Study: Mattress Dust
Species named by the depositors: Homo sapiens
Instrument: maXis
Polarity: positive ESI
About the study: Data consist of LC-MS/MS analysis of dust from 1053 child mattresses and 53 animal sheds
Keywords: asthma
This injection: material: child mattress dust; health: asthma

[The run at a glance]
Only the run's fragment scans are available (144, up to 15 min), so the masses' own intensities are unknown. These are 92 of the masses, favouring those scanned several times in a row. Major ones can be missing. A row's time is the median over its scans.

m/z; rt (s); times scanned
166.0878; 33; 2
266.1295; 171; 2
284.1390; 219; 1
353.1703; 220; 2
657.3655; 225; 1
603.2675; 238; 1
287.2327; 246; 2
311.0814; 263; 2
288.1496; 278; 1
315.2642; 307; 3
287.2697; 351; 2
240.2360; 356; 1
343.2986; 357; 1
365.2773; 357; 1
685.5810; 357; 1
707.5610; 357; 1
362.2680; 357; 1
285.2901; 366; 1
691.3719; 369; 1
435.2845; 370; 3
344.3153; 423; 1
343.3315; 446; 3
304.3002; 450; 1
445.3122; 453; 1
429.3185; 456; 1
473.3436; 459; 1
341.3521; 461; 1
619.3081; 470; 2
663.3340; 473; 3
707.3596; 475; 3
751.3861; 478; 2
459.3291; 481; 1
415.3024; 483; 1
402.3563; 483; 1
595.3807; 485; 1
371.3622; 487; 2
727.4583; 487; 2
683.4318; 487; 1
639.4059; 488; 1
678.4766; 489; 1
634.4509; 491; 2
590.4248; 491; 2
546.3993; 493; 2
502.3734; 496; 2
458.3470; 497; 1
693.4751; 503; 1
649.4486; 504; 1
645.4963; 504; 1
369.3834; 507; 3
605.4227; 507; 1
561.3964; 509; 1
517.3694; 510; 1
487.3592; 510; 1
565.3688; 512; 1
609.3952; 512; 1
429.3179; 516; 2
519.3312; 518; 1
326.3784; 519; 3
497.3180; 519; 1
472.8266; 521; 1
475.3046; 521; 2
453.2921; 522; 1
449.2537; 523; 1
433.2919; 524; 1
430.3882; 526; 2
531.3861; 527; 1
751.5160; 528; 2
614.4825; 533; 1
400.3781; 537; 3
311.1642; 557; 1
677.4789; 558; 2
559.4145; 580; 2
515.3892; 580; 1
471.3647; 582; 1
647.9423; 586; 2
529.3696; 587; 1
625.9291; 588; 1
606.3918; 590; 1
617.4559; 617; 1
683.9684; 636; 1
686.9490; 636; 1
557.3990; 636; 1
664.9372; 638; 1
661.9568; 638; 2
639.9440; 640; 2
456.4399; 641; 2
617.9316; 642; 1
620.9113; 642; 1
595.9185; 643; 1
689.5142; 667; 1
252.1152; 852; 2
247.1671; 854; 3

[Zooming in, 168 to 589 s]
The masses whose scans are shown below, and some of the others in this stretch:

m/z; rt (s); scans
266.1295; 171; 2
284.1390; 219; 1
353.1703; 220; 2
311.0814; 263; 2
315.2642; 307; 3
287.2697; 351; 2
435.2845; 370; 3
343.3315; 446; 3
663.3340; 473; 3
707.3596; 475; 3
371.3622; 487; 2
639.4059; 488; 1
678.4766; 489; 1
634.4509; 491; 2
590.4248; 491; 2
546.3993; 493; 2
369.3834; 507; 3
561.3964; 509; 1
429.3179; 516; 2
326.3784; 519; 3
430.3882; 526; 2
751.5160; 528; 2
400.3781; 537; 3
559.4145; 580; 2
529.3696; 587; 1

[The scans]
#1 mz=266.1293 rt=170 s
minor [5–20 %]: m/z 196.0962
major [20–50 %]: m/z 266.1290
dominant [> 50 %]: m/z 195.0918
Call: C16H16N3O+; most likely C16H15N3O as [M+H]+. No structure assigned. Confidence 0.73.
Peak formulas, by exact mass: 195.0918: C13H11N2+ loss of C3H5NO; 266.1290: C16H16N3O+ precursor

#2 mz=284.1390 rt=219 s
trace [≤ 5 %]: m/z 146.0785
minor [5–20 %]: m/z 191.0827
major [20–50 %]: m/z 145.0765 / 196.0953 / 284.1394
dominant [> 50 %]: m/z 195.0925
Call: C16H18N3O2+; most likely C16H17N3O2 as [M+H]+. No structure assigned. Confidence 0.92. Class: Carboxylic acids and derivatives. A better scan would help confirm this.
Peak formulas, by exact mass: 145.0765: C9H9N2+; 191.0827: C10H11N2O2+ loss of C6H7N; 195.0925: C13H11N2+ loss of C3H7NO2; 284.1394: C16H18N3O2+ precursor
Candidates for C16H17N3O2 [M+H]+, with the chance of each: CC(N=C(Nc1ccccc1)Nc1ccccc1)C(=O)O (in silico), p=0.18; other, p=0.82

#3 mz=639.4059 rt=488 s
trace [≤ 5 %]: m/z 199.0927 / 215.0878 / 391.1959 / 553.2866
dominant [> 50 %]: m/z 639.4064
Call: [M+Na]+ of C33H60O10; probably Nonoxynol-9, CCCCCCCCCc1ccc(OCCOCCOCCOCCOCCOCCOCCOCCOCCO)cc1 or a near isomer. Confidence 0.81.
Peak formulas, by exact mass: 199.0927: C8H16NaO4+; 639.4064: C33H60NaO10+ precursor
Candidates for C33H60O10 [M+Na]+, with the chance of each: Nonoxynol-9, CCCCCCCCCc1ccc(OCCOCCOCCOCCOCCOCCOCCOCCOCCO)cc1, p=0.48; CCCCCCCCCc1ccccc1OCCOCCOCCOCCOCCOCCOCCOCCOCCO, p=0.07; CCCCCCC(C)(C)c1ccc(OCCOCCOCCOCCOCCOCCOCCOCCOCCO)cc1, p=0.03; other, p=0.42

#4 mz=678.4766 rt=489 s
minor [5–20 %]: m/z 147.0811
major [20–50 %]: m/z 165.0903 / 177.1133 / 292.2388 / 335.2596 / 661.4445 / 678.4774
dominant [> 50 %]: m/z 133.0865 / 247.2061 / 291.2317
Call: [M+NH4]+ of C35H64O11; a weak lead is CCCCCCCCCc1ccc(OCCOCCOCCOCCOCCOCCOCCOCCOCCOCCO)cc1 or something close to it. Confidence 0.50.
Peak formulas, by exact mass: 133.0865: C6H13O3+; 147.0811: C10H11O+; 165.0903: C10H13O2+; 177.1133: C8H17O4+; 247.2061: C17H27O+; 291.2317: C19H31O2+; 335.2596: C21H35O3+; 661.4445: C35H65O11+ loss of NH3; 678.4774: C35H68NO11+ precursor
Candidates for C35H64O11 [M+NH4]+, with the chance of each: CCCCCCCCCc1ccc(OCCOCCOCCOCCOCCOCCOCCOCCOCCOCCO)cc1, p=0.27; CCCCCCC(C)(C)c1ccc(OCCOCCOCCOCCOCCOCCOCCOCCOCCOCCO)cc1, p=0.16; CC(C)CC(C)CC(C)c1ccc(OCCOCCOCCOCCOCCOCCOCCOCCOCCOCCO)cc1, p=0.04; other, p=0.53

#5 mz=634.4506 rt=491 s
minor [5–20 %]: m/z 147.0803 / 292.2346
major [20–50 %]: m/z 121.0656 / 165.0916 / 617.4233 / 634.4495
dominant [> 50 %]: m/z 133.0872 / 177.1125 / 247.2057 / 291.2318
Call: Elutes with scan 3, and the two masses fit one molecule, C33H60O10, as [M+Na]+ there and [M+NH4]+ here. [M+NH4]+ of C33H60O10; best candidate, uncertain: Nonoxynol-9, CCCCCCCCCc1ccc(OCCOCCOCCOCCOCCOCCOCCOCCOCCO)cc1. Confidence 0.52. Class: Phenol ethers.
Peak formulas, by exact mass: 121.0656: C8H9O+; 133.0872: C6H13O3+; 147.0803: C10H11O+; 165.0916: C10H13O2+; 177.1125: C8H17O4+; 247.2057: C17H27O+; 291.2318: C19H31O2+; 617.4233: C33H61O10+ loss of NH3; 634.4495: C33H64NO10+ precursor
Candidates for C33H60O10 [M+NH4]+, with the chance of each: Nonoxynol-9, CCCCCCCCCc1ccc(OCCOCCOCCOCCOCCOCCOCCOCCOCCO)cc1, p=0.52; CCC(C)CCC(CC)c1ccc(OCCOCCOCCOCCOCCOCCOCCOCCOCCO)cc1, p=0.07; CCC(C)CC(C)(CC)c1ccc(OCCOCCOCCOCCOCCOCCOCCOCCOCCO)cc1, p=0.06; CCCCCCC(C)(C)c1ccc(OCCOCCOCCOCCOCCOCCOCCOCCOCCO)cc1, p=0.05; other, p=0.30

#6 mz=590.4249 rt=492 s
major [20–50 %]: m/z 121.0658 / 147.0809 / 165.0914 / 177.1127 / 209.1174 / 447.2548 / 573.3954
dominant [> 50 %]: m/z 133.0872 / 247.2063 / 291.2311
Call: [M+NH4]+ of C31H56O9; a weak lead is CCCCCCCCCc1ccc(OCCOCCOCCOCCOCCOCCOCCOCCO)cc1 or something close to it. Confidence 0.52. Class: Benzene and substituted derivatives.
Peak formulas, by exact mass: 121.0658: C8H9O+; 147.0809: C10H11O+; 165.0914: C10H13O2+; 209.1174: C12H17O3+; 247.2063: C17H27O+; 291.2311: C19H31O2+; 447.2548: C22H39O9+; 573.3954: C31H57O9+ loss of NH3
Candidates for C31H56O9 [M+NH4]+, with the chance of each: CCCCCCC(C)(C)c1ccc(OCCOCCOCCOCCOCCOCCOCCOCCO)cc1, p=0.19; CCCCCCCCCc1ccc(OCCOCCOCCOCCOCCOCCOCCOCCO)cc1, p=0.19; other, p=0.62

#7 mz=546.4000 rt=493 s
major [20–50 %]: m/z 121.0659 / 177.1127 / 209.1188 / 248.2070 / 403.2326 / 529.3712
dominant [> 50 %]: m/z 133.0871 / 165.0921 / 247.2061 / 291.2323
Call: [M+NH4]+ of C29H52O8; a weak lead is CCCCCCCCCc1ccc(OCCOCCOCCOCCOCCOCCOCCO)cc1 or something close to it. Confidence 0.51.
Peak formulas, by exact mass: 121.0659: C8H9O+; 165.0921: C10H13O2+; 209.1188: C12H17O3+; 247.2061: C17H27O+; 291.2323: C19H31O2+; 403.2326: C20H35O8+; 529.3712: C29H53O8+ loss of NH3
Candidates for C29H52O8 [M+NH4]+, with the chance of each: CCCCCCCCCc1ccc(OCCOCCOCCOCCOCCOCCOCCO)cc1, p=0.21; CCCCCCC(C)(C)c1ccc(OCCOCCOCCOCCOCCOCCOCCO)cc1, p=0.17; other, p=0.62

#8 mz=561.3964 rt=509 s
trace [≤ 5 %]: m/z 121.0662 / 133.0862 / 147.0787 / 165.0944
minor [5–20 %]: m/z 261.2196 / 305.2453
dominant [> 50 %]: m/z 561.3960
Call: [M+Na]+ of C28H58O9; a weak lead is Octaethylene glycol monododecyl ether, CCCCCCCCCCCCOCCOCCOCCOCCOCCOCCOCCOCCO or something close to it. This ion alone may not settle the call. Confidence 0.54.
Peak formulas, by exact mass: 121.0662: C8H9O+; 133.0862: C6H13O3+; 561.3960: C28H58NaO9+ precursor

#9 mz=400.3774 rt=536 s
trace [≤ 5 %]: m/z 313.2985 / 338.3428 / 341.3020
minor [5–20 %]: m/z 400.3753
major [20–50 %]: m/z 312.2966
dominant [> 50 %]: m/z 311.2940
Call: [M]+ of C24H50NO3; a weak lead is 2-hydroxyethyl-dimethyl-(2-octadecanoyloxyethyl)azanium, CCCCCCCCCCCCCCCCCC(=O)OCC[N+](C)(C)CCO or something close to it. Confidence 0.59.
Peak formulas, by exact mass: 311.2940: C20H39O2+ loss of C4H11NO; 341.3020: C21H41O3+ loss of C3H9N; 400.3753: C24H50NO3+ precursor

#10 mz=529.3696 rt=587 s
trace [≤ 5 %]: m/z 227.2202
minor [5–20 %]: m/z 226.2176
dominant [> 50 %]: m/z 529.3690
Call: Best ion formula, uncertain: C29H53O8+. A better scan would help confirm this.

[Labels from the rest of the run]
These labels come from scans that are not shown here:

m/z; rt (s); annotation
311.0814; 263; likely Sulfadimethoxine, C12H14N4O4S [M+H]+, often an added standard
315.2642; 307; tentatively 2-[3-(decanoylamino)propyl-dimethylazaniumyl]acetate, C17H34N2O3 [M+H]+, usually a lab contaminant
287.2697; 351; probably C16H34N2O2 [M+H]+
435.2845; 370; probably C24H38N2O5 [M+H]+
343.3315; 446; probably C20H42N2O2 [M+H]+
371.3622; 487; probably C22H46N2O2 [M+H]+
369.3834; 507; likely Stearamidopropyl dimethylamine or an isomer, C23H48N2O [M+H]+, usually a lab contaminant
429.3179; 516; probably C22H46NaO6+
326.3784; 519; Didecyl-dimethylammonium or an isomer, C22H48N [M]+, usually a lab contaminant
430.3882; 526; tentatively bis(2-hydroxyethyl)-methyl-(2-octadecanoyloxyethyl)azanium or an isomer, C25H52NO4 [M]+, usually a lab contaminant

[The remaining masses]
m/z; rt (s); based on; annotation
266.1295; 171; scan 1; probably C16H15N3O [M+H]+
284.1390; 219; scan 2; probably C16H17N3O2 [M+H]+
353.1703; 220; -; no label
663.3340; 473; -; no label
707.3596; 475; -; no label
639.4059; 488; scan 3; likely Nonoxynol-9 or an isomer, C33H60O10 [M+Na]+, usually a lab contaminant
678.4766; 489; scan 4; tentatively CCCCCCCCCc1ccc(OCCOCCOCCOCCOCCOCCOCCOCCOCCOCCO)cc1 or an isomer, C35H64O11 [M+NH4]+, usually a lab contaminant
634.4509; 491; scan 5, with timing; probably [M+NH4]+ of the molecule that gives 639.4059 (likely Nonoxynol-9 or an isomer), usually a lab contaminant
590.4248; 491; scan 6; tentatively CCCCCCCCCc1ccc(OCCOCCOCCOCCOCCOCCOCCOCCO)cc1 or an isomer, C31H56O9 [M+NH4]+, usually a lab contaminant
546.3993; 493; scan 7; tentatively CCCCCCCCCc1ccc(OCCOCCOCCOCCOCCOCCOCCO)cc1 or an isomer, C29H52O8 [M+NH4]+, usually a lab contaminant
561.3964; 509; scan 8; tentatively Octaethylene glycol monododecyl ether or an isomer, C28H58O9 [M+Na]+, usually a lab contaminant
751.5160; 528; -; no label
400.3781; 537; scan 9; tentatively 2-hydroxyethyl-dimethyl-(2-octadecanoyloxyethyl)azanium or an isomer, C24H50NO3 [M]+, usually a lab contaminant
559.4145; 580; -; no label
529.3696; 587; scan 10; tentatively C29H53O8+

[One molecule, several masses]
- At 488 s, 2 masses probably come from one molecule, likely Nonoxynol-9 or an isomer (C33H60O10), usually a lab contaminant: 639.4059 [M+Na]+ and 634.4509 [M+NH4]+.